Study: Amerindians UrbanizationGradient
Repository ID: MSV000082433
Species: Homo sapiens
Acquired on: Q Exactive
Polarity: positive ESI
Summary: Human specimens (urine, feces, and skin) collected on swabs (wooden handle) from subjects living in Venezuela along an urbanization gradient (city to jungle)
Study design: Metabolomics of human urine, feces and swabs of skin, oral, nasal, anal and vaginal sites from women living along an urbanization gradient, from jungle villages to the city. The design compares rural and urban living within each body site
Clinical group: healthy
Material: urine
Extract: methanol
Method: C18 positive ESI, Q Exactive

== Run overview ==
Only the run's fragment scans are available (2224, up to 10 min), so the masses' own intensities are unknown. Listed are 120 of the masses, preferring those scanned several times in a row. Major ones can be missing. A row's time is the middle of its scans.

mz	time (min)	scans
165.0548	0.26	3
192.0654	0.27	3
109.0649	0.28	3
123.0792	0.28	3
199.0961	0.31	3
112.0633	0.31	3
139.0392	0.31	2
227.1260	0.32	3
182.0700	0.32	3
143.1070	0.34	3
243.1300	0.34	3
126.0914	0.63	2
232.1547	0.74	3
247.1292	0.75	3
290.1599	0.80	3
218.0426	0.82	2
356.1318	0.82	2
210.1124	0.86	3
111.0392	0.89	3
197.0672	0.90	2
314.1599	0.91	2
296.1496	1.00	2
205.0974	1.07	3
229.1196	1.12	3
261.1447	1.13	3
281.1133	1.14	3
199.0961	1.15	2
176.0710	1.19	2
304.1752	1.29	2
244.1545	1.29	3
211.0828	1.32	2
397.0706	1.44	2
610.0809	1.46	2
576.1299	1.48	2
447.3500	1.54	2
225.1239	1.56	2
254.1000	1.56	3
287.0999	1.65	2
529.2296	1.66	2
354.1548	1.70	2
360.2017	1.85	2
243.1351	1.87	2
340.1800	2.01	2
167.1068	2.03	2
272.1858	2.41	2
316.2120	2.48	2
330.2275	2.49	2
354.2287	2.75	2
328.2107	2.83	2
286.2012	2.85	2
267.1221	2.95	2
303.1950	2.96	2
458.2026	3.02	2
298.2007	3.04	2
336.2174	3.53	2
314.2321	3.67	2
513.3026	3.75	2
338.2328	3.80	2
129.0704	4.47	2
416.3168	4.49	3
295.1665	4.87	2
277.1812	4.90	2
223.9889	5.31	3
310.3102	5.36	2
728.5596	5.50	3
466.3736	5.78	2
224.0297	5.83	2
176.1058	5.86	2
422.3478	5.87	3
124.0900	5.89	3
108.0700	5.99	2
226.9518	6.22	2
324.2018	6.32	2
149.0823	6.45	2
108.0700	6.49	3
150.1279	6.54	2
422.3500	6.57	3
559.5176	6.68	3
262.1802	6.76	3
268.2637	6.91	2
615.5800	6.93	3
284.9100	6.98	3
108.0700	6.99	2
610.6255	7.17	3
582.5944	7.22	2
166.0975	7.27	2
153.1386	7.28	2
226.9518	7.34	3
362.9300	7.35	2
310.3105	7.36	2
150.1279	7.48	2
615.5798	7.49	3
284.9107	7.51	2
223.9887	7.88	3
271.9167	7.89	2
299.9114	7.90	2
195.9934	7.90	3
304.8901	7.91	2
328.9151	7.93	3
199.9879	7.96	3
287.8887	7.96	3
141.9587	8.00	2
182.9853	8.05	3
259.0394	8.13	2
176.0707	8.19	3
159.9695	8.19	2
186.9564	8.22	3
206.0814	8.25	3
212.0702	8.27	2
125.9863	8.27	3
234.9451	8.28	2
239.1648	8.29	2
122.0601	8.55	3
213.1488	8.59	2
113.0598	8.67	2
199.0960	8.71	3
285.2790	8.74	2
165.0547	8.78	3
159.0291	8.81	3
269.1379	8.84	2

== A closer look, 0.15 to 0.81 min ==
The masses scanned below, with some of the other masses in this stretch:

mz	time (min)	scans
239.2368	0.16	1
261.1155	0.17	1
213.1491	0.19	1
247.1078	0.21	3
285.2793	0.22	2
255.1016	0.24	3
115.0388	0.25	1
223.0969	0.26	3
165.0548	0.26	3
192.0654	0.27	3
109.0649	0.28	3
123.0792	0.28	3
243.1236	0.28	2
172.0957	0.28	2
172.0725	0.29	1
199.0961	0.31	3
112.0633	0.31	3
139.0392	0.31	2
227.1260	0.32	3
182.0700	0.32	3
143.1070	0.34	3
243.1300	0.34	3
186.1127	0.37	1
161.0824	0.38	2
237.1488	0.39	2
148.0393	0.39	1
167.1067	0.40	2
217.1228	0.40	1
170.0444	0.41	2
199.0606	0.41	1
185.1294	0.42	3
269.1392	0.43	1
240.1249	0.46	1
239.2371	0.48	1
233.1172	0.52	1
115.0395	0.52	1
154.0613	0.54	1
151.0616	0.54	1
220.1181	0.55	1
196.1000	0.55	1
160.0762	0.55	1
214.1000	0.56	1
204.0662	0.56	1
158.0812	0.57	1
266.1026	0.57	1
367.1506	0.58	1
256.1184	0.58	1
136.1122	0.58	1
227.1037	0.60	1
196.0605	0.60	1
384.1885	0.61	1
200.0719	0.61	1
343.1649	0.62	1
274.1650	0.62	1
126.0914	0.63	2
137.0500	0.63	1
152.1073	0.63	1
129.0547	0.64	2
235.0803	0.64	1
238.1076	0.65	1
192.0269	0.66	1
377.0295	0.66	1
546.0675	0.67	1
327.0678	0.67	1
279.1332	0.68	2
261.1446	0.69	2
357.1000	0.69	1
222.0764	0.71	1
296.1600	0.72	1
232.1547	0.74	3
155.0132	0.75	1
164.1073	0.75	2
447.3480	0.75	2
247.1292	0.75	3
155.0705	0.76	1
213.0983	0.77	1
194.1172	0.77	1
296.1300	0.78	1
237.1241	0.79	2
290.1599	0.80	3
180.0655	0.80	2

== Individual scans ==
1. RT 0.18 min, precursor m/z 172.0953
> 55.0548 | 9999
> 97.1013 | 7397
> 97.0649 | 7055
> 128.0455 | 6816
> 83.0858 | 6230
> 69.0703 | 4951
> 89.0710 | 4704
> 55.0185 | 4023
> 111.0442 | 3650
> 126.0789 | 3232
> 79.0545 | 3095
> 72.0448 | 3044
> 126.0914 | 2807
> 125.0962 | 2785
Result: C8H14NO3+; most likely C8H13NO3 as [M+H]+. No structure assigned.
Peak assignments:
126.0914 C7H12NO+
111.0442 C6H7O2+
97.1013 C7H13+
97.0649 C6H9O+
83.0858 C6H11+
79.0545 C6H7+
72.0448 C3H6NO+
69.0703 C5H9+
55.0548 C4H7+
55.0185 C3H3O+

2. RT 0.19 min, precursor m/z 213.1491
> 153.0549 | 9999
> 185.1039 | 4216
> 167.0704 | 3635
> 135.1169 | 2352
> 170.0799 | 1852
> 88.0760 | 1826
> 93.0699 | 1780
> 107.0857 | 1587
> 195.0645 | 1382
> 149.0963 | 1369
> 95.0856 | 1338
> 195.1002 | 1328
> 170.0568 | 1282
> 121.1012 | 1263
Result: C12H21O3+; most likely C12H20O3 as [M+H]+. No structure assigned. Some main peaks are unassigned, so the spectrum may be mixed.

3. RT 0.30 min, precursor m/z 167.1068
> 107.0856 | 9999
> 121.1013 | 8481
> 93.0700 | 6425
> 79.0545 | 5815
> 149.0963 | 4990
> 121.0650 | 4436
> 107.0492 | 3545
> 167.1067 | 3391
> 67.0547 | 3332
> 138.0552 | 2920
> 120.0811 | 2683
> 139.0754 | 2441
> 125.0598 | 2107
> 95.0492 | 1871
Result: The ion is best explained as C10H15O2+.
Peak assignments:
167.1067 C10H15O2+ precursor
149.0963 C10H13O+
139.0754 C8H11O2+
125.0598 C7H9O2+
121.1013 C9H13+
121.0650 C8H9O+
107.0856 C8H11+
107.0492 C7H7O+
95.0492 C6H7O+
93.0700 C7H9+
79.0545 C6H7+
67.0547 C5H7+

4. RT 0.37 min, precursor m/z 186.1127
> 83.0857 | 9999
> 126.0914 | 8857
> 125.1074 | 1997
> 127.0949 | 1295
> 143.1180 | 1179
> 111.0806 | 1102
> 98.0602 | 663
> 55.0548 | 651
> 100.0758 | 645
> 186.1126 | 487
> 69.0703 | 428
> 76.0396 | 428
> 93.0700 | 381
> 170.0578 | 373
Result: The ion is C9H16NO3+.
Peak assignments:
186.1126 C9H16NO3+ precursor
126.0914 C7H12NO+
111.0806 C7H11O+
100.0758 C5H10NO+
98.0602 C5H8NO+
83.0857 C6H11+
76.0396 C2H6NO2+
69.0703 C5H9+
55.0548 C4H7+

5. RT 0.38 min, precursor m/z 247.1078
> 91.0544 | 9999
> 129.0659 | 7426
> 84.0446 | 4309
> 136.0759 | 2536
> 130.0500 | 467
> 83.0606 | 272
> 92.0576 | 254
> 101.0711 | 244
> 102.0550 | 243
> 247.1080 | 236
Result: Level 2: Antineoplaston A10 | C13H14N2O3 | [M+H]+ | c1cccc(CC(=O)NC2CCC(=O)NC2=O)c1. Class: Carboxylic acids and derivatives.
Peak assignments:
247.1080 C13H15N2O3+ precursor
136.0759 C8H10NO+ (piece *NC(=O)Cc1ccccc1)
129.0659 C5H9N2O2+ (piece *NC1CCC(=O)NC1=O)
101.0711 C4H9N2O+
91.0544 C7H7+ benzyl/tropylium
84.0446 C4H6NO+
83.0606 C4H7N2+

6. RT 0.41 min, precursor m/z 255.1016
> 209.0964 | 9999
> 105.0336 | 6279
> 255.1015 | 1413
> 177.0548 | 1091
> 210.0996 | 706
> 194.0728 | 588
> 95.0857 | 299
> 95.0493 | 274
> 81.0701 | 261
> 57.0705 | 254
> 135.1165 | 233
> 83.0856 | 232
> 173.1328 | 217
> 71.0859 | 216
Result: [M+H]+ of C16H14O3. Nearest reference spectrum Ketoprofen, OC(=O)C(C)c1cccc(C(=O)c2ccccc2)c1; the fit is partial, so an isomer is as likely. Class: Benzenoids > Benzene and substituted derivatives.
Peak assignments:
255.1015 C16H15O3+ precursor
209.0964 C15H13O+
177.0548 C10H9O3+
105.0336 C7H5O+

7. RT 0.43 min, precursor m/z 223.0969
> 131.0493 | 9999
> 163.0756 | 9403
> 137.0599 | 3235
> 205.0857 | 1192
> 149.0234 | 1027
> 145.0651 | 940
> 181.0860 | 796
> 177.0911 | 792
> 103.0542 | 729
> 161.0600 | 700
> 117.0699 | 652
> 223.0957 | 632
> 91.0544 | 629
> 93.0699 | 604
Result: C12H15O4+; most likely C12H14O4 as [M+H]+. No structure assigned.
Peak assignments:
223.0957 C12H15O4+ precursor
205.0857 C12H13O3+
181.0860 C10H13O3+
177.0911 C11H13O2+
163.0756 C10H11O2+
161.0600 C10H9O2+
149.0234 C8H5O3+
145.0651 C10H9O+
137.0599 C8H9O2+
131.0493 C9H7O+
117.0699 C9H9+
103.0542 C8H7+
93.0699 C7H9+
91.0544 C7H7+
Structure candidates for C12H14O4 [M+H]+, most likely first:
coniferyl acetate, COc1cc(C=CCOC(C)=O)ccc1O 0.11
none of these 0.89

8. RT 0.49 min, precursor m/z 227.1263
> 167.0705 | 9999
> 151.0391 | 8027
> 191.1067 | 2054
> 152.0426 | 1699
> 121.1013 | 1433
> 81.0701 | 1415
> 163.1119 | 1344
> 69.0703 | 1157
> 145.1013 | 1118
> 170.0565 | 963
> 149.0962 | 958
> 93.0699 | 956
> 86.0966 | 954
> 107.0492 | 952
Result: The ion is C12H19O4+.
Peak assignments:
191.1067 C12H15O2+
167.0705 C9H11O3+
163.1119 C11H15O+
149.0962 C10H13O+
145.1013 C11H13+
121.1013 C9H13+
107.0492 C7H7O+
93.0699 C7H9+
81.0701 C6H9+
69.0703 C5H9+

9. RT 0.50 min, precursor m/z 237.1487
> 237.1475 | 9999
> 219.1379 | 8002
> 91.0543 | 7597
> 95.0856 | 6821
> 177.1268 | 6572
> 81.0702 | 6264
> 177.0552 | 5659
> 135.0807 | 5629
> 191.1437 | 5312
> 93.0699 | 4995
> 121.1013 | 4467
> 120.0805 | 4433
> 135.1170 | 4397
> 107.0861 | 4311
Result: Neutral losses: H2O to 219.1379, CH2O2 to 191.1437, C2H4O2 to 177.1268. Small ions: 135.1170 C10H15+, 135.0807 C9H11O+, 121.1013 C9H13+, 107.0861 C8H11+, 95.0856 C7H11+, 93.0699 C7H9+, 91.0543 C7H7+, 81.0702 C6H9+.

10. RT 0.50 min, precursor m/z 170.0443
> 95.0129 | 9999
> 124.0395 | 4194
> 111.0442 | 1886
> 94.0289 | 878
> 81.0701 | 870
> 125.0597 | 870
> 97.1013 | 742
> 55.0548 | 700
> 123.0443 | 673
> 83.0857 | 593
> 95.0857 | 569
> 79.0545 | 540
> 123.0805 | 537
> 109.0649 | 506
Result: Likely N-(2-furoyl)glycine, O=C(O)CNC(=O)c1ccco1 or a close isomer (C7H7NO4, [M+H]+).
Peak assignments:
124.0395 C6H6NO2+
111.0442 C6H7O2+
95.0129 C5H3O2+
94.0289 C5H4NO+
79.0545 C6H7+
55.0548 C4H7+
Structure candidates for C7H7NO4 [M+H]+, most likely first:
N-(2-furoyl)glycine, O=C(O)CNC(=O)c1ccco1 0.41
none of these 0.59

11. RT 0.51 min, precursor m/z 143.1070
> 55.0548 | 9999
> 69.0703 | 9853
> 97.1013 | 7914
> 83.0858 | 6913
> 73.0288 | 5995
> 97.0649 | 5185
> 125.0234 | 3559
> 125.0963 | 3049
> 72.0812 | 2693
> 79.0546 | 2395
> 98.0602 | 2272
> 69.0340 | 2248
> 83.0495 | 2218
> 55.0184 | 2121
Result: C8H15O2+; most likely C8H14O2 as [M+H]+. No structure assigned.
Peak assignments:
125.0963 C8H13O+
97.1013 C7H13+
97.0649 C6H9O+
83.0858 C6H11+
83.0495 C5H7O+
79.0546 C6H7+
73.0288 C3H5O2+
69.0703 C5H9+
69.0340 C4H5O+
55.0548 C4H7+
55.0184 C3H3O+

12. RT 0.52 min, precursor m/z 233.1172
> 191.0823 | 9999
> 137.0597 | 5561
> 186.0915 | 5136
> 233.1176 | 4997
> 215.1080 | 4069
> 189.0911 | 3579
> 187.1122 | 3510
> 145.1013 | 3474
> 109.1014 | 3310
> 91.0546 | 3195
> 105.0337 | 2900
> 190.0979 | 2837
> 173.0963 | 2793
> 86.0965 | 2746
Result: Neutral losses: CH2O2 to 187.1122, C2H4O2 to 173.0963. Small ions: 145.1013 C11H13+, 109.1014 C8H13+, 91.0546 C7H7+, 86.0965 C5H12N+.

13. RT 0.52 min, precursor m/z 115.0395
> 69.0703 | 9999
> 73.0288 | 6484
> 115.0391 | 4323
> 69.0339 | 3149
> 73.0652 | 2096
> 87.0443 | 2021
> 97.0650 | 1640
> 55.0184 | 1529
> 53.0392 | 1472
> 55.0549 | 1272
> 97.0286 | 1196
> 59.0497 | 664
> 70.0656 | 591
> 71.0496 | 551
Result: C5H7O3+; most likely C5H6O3 as [M+H]+. No structure assigned.
Peak assignments:
115.0391 C5H7O3+ precursor
97.0286 C5H5O2+
87.0443 C4H7O2+
73.0288 C3H5O2+
71.0496 C4H7O+
69.0339 C4H5O+
59.0497 C3H7O+
55.0184 C3H3O+
53.0392 C4H5+
Structure candidates for C5H6O3 [M+H]+, most likely first:
CC1=C(O)C(=O)CO1 0.13
2,3,4-Pentanetrione, CC(=O)C(=O)C(C)=O 0.04
none of these 0.83

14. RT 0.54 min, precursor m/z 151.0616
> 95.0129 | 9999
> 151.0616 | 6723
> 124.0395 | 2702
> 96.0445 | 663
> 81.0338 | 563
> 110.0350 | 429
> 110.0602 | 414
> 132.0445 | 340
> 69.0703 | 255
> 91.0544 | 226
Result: The ion is C6H7N4O+. A better scan would help confirm this.

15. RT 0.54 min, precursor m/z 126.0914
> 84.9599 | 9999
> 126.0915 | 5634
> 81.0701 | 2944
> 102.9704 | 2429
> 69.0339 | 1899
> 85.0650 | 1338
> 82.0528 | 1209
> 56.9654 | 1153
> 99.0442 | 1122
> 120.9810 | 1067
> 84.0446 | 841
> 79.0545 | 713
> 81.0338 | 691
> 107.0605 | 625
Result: The ion is C7H12NO+. May be an in-source fragment.

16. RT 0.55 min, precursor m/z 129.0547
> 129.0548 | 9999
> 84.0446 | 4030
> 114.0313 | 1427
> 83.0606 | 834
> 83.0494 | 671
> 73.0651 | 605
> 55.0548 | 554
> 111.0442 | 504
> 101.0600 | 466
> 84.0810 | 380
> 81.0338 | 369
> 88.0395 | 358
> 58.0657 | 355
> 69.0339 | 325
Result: C6H9O3+; most likely C6H8O3 as [M+H]+. No structure assigned.

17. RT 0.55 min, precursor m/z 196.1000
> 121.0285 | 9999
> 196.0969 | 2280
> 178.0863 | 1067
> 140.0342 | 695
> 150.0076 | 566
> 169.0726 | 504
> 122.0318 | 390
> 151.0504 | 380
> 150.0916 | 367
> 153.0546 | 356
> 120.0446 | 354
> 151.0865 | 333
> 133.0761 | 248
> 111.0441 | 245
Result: Best ion formula, uncertain: C7H18NO3S+. This ion alone may not settle the call. Some main peaks are unassigned, so the spectrum may be mixed.

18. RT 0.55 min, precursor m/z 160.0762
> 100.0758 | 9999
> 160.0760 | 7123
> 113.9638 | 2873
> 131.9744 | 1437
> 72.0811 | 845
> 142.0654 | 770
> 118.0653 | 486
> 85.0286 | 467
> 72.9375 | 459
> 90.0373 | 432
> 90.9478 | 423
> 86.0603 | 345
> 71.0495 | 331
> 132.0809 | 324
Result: The ion is C10H10NO+.

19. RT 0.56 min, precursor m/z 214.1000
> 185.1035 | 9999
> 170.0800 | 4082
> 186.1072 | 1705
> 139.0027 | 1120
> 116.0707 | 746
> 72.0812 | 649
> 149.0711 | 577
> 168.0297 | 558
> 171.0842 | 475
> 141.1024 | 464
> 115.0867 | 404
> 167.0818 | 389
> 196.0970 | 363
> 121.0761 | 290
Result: Small ions: 72.0812 C4H10N+.

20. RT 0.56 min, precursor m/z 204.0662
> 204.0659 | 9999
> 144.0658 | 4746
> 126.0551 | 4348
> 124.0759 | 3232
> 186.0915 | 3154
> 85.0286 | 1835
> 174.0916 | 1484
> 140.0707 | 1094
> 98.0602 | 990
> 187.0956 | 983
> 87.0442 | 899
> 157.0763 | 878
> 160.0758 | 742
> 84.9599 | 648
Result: Best ion formula, uncertain: C11H10NO3+.

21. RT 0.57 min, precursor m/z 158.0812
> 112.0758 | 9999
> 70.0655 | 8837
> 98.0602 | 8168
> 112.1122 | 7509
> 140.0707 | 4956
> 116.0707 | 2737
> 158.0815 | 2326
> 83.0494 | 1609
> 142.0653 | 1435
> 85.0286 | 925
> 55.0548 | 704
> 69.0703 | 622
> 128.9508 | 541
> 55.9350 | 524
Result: C7H12NO3+; most likely C7H11NO3 as [M+H]+. No structure assigned. A better scan would help confirm this.
Peak assignments:
158.0815 C7H12NO3+ precursor
140.0707 C7H10NO2+
116.0707 C5H10NO2+
112.0758 C6H10NO+
98.0602 C5H8NO+
85.0286 C4H5O2+
83.0494 C5H7O+
70.0655 C4H8N+
69.0703 C5H9+
55.0548 C4H7+

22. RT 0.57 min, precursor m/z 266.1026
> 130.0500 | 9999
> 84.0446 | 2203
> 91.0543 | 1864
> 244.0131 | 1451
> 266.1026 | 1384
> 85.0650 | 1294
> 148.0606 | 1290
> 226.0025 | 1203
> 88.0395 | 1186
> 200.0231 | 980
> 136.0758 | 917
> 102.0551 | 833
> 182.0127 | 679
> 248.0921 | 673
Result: Best ion formula, uncertain: C13H16NO5+. A better scan would help confirm this.
Peak assignments:
266.1026 C13H16NO5+ precursor
248.0921 C13H14NO4+
148.0606 C5H10NO4+
136.0758 C8H10NO+
130.0500 C5H8NO3+
102.0551 C4H8NO2+
91.0543 C7H7+
88.0395 C3H6NO2+
85.0650 C5H9O+
84.0446 C4H6NO+

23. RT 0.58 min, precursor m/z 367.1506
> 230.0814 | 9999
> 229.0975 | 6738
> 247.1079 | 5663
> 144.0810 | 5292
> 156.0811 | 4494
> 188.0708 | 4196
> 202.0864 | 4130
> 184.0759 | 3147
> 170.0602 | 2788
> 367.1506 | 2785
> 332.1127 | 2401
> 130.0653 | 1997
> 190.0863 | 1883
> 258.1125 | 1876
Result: Neutral losses: H2O + NH3 to 332.1127. Tentative formulas, best first: C17H23N2O7+ 0.87. If right, neutral C17H22N2O7, [M+H]+. Under C17H23N2O7+: peaks explained: 332.1127 C17H18NO6+, 258.1125 C15H16NO3+, 247.1079 C13H15N2O3+, 230.0814 C13H12NO3+, 229.0975 C13H13N2O2+, 202.0864 C12H12NO2+, 190.0863 C11H12NO2+, 188.0708 C11H10NO2+, 184.0759 C12H10NO+, 170.0602 C11H8NO+, 156.0811 C11H10N+, 144.0810 C10H10N+, 130.0653 C9H8N+.

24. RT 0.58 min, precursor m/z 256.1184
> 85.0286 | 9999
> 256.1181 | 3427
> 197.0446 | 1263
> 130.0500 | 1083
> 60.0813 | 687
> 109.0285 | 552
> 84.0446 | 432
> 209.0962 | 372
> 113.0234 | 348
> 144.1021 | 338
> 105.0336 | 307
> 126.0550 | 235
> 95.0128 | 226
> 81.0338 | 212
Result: Tentatively 2-furoylcarnitine, C[N+](C)(C)CC(CC(=O)[O-])OC(=O)c1ccco1 (C12H17NO5, [M+H]+).
Peak assignments:
256.1181 C12H18NO5+ precursor
197.0446 C9H9O5+
130.0500 C5H8NO3+
109.0285 C6H5O2+
85.0286 C4H5O2+
84.0446 C4H6NO+
60.0813 C3H10N+
Structure candidates for C12H17NO5 [M+H]+, most likely first:
2-furoylcarnitine, C[N+](C)(C)CC(CC(=O)[O-])OC(=O)c1ccco1 0.63
none of these 0.37

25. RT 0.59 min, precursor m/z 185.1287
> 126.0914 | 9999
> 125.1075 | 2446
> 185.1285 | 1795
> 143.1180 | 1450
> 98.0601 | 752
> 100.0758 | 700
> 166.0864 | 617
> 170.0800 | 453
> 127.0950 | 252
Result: The ion is C9H17N2O2+. Likely class: Pyrrolidines.
Peak assignments:
185.1285 C9H17N2O2+ precursor
143.1180 C7H15N2O+
126.0914 C7H12NO+
125.1075 C7H13N2+
100.0758 C5H10NO+
98.0601 C5H8NO+

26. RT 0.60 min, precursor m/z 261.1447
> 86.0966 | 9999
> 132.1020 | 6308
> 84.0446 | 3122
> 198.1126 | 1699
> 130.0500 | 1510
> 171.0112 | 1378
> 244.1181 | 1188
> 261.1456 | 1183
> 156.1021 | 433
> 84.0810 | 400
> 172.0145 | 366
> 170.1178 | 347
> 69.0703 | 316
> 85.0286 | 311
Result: C11H20N2O5, seen as [M+H]+. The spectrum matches gamma-Glutamylleucine, CC(C)CC(NC(=O)CCC(N)C(=O)O)C(=O)O (MSI level 2). A positional isomer or stereoisomer could give the same spectrum. (Carboxylic acids and derivatives).
Peak assignments:
261.1456 C11H21N2O5+ precursor
244.1181 C11H18NO5+
198.1126 C10H16NO3+
170.1178 C9H16NO2+
132.1020 C6H14NO2+
130.0500 C5H8NO3+
86.0966 C5H12N+
84.0446 C4H6NO+

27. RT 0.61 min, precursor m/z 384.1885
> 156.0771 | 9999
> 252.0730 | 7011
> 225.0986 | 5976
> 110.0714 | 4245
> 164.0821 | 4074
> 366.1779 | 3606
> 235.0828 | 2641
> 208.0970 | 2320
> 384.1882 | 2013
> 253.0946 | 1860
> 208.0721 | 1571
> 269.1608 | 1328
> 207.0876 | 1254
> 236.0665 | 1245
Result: Tentatively CC(C)CC(NC(=O)C(Cc1cnc[nH]1)NC(=O)C(N)CC(=O)O)C(=O)O or a related isomer (C16H25N5O6, [M+H]+).
Peak assignments:
384.1882 C16H26N5O6+ precursor
366.1779 C16H24N5O5+
269.1608 C12H21N4O3+
252.0730 C9H10N5O4+
236.0665 C10H10N3O4+
235.0828 C10H11N4O3+
225.0986 C9H13N4O3+
208.0970 C11H14NO3+
208.0721 C9H10N3O3+
164.0821 C8H10N3O+
156.0771 C6H10N3O2+
110.0714 C5H8N3+

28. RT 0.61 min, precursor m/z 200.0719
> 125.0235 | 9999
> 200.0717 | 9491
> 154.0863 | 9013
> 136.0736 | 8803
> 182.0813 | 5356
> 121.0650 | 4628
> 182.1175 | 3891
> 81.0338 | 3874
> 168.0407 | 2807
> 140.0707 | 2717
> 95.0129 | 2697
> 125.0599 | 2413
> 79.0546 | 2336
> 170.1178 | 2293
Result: The ion is C7H15NNaO2S+. This ion alone may not settle the call.

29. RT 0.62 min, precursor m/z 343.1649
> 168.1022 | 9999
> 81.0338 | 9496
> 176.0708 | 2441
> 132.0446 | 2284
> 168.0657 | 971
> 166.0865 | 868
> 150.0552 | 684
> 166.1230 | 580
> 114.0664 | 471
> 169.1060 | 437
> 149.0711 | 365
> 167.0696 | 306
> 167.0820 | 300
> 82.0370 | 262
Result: C19H23N2O4+; most likely C19H22N2O4 as [M+H]+. No structure assigned.
Peak assignments:
176.0708 C10H10NO2+
168.1022 C9H14NO2+
168.0657 C8H10NO3+
166.1230 C10H16NO+
166.0865 C9H12NO2+
150.0552 C8H8NO2+
132.0446 C8H6NO+
81.0338 C5H5O+

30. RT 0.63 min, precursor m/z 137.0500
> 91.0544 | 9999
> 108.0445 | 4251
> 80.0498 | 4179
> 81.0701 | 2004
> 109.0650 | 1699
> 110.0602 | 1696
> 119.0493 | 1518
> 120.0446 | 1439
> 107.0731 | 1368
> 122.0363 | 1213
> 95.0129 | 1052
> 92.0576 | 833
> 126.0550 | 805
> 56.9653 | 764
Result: Unassigned.

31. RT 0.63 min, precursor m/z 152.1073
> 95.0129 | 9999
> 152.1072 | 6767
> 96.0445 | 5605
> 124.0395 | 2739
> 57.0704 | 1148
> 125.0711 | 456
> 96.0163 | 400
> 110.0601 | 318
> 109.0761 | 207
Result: C9H14NO+; most likely C9H13NO as [M+H]+. No structure assigned.

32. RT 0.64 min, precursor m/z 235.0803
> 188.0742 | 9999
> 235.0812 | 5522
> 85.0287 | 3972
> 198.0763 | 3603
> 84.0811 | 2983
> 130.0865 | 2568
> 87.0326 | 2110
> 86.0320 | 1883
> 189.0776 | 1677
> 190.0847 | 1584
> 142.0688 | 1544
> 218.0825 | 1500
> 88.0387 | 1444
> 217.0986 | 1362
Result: The ion is C8H12N4NaO3+. This ion alone may not settle the call.

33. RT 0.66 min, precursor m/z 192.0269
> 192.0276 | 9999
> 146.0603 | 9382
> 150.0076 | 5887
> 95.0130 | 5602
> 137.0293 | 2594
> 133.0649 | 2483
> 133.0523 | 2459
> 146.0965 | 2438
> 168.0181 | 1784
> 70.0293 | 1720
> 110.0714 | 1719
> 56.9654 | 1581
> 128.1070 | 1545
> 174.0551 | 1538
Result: The ion is C7H7NNaO4+. This ion alone may not settle the call.

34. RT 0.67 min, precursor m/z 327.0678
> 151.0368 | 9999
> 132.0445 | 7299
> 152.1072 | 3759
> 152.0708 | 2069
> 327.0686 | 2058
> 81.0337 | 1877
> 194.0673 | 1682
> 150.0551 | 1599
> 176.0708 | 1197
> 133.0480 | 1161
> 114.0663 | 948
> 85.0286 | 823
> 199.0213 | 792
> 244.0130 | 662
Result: The ion is C12H16NaO9+. A better scan would help confirm this. Some main peaks are unassigned, so the spectrum may be mixed.

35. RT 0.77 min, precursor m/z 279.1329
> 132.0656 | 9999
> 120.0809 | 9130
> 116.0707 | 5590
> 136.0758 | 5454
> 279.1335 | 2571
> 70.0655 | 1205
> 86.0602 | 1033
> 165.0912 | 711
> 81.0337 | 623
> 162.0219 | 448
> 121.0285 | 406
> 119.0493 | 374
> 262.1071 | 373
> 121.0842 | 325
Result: Tentatively tyrosyl-proline, NC(Cc1ccc(O)cc1)C(=O)N1CCCC1C(=O)O or a related isomer (C14H18N2O4, [M+H]+). Likely class: Carboxylic acids and derivatives.
Peak assignments:
279.1335 C14H19N2O4+ precursor
165.0912 C10H13O2+
136.0758 C8H10NO+
132.0656 C5H10NO3+
121.0285 C7H5O2+
120.0809 C8H10N+
116.0707 C5H10NO2+
86.0602 C4H8NO+
81.0337 C5H5O+
70.0655 C4H8N+
Structure candidates for C14H18N2O4 [M+H]+, most likely first:
tyrosyl-proline, NC(Cc1ccc(O)cc1)C(=O)N1CCCC1C(=O)O 0.32
NC(Cc1ccccc1)C(=O)N1CC(O)CC1C(=O)O 0.12
none of these 0.56

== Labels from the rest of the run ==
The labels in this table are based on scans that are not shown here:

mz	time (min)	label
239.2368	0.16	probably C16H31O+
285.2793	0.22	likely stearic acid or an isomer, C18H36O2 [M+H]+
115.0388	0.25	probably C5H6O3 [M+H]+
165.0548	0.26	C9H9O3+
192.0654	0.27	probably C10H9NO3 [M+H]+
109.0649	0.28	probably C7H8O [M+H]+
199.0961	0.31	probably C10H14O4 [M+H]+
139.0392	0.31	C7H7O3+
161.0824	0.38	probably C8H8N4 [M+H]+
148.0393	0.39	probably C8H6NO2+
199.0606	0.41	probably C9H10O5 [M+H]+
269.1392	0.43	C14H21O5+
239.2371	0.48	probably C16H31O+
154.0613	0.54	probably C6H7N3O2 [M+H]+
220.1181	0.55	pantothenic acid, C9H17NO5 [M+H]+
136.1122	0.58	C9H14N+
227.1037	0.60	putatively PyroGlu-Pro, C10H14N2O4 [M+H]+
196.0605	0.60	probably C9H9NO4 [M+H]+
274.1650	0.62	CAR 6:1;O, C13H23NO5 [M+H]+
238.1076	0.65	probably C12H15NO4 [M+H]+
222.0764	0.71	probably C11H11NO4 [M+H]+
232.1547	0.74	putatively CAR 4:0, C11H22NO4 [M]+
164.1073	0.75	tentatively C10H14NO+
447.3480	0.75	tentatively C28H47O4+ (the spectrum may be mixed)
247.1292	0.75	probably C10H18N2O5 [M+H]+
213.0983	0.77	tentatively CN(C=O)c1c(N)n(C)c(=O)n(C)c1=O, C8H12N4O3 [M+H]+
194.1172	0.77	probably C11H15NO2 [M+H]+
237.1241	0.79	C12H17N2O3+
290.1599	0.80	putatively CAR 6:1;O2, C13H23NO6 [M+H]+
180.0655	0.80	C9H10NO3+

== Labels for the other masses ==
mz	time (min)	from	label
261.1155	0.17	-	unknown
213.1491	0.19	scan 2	probably C12H20O3 [M+H]+ (the spectrum may be mixed)
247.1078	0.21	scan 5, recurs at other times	putatively Antineoplaston A10, C13H14N2O3 [M+H]+ (perhaps background, or a peak's tail)
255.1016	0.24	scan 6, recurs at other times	tentatively Ketoprofen or an isomer, C16H14O3 [M+H]+ (perhaps background, or a peak's tail)
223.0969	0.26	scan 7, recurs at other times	probably C12H14O4 [M+H]+ (perhaps background, or a peak's tail)
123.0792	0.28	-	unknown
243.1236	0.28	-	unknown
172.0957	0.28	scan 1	probably C8H13NO3 [M+H]+
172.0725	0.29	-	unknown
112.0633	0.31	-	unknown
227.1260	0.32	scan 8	C12H19O4+
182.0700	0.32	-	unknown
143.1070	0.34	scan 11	probably C8H14O2 [M+H]+
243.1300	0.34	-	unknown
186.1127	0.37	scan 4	C9H16NO3+
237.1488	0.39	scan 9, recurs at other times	unknown (perhaps background, or a peak's tail)
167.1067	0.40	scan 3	C10H15O2+
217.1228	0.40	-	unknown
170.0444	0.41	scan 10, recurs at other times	likely N-(2-furoyl)glycine or an isomer, C7H7NO4 [M+H]+ (perhaps background, or a peak's tail)
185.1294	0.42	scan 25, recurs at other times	C9H17N2O2+ (perhaps background, or a peak's tail)
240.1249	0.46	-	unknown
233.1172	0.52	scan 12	unknown
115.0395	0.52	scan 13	probably C5H6O3 [M+H]+
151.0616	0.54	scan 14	probably C6H7N4O+
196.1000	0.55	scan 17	tentatively C7H18NO3S+ (the spectrum may be mixed)
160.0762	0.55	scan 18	probably C10H10NO+
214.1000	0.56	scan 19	unknown
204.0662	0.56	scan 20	tentatively C11H10NO3+
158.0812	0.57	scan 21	probably C7H11NO3 [M+H]+
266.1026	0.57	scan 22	tentatively C13H16NO5+
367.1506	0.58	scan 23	unknown
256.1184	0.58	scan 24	tentatively 2-furoylcarnitine, C12H17NO5 [M+H]+
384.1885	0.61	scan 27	tentatively CC(C)CC(NC(=O)C(Cc1cnc[nH]1)NC(=O)C(N)CC(=O)O)C(=O)O or an isomer, C16H25N5O6 [M+H]+
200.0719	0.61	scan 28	probably C7H15NNaO2S+
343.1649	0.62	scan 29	probably C19H22N2O4 [M+H]+
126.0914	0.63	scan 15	probably C7H12NO+
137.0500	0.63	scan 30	unknown
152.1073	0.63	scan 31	probably C9H13NO [M+H]+
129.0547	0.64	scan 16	probably C6H8O3 [M+H]+
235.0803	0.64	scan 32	probably C8H12N4NaO3+
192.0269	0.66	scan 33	probably C7H7NNaO4+
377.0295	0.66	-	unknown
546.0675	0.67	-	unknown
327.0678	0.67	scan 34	probably C12H16NaO9+ (the spectrum may be mixed)
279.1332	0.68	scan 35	tentatively tyrosyl-proline or an isomer, C14H18N2O4 [M+H]+
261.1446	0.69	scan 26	putatively gamma-Glutamylleucine or an isomer, C11H20N2O5 [M+H]+
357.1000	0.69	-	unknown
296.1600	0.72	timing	probably [M+NH4]+ of the molecule that gives 279.1332 (tentatively tyrosyl-proline or an isomer)
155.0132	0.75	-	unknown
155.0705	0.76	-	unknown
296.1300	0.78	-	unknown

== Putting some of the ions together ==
- At 0.68 min, 2 masses probably come from one molecule, tentatively tyrosyl-proline or an isomer (C14H18N2O4): 279.1332 [M+H]+ and 296.1600 [M+NH4]+.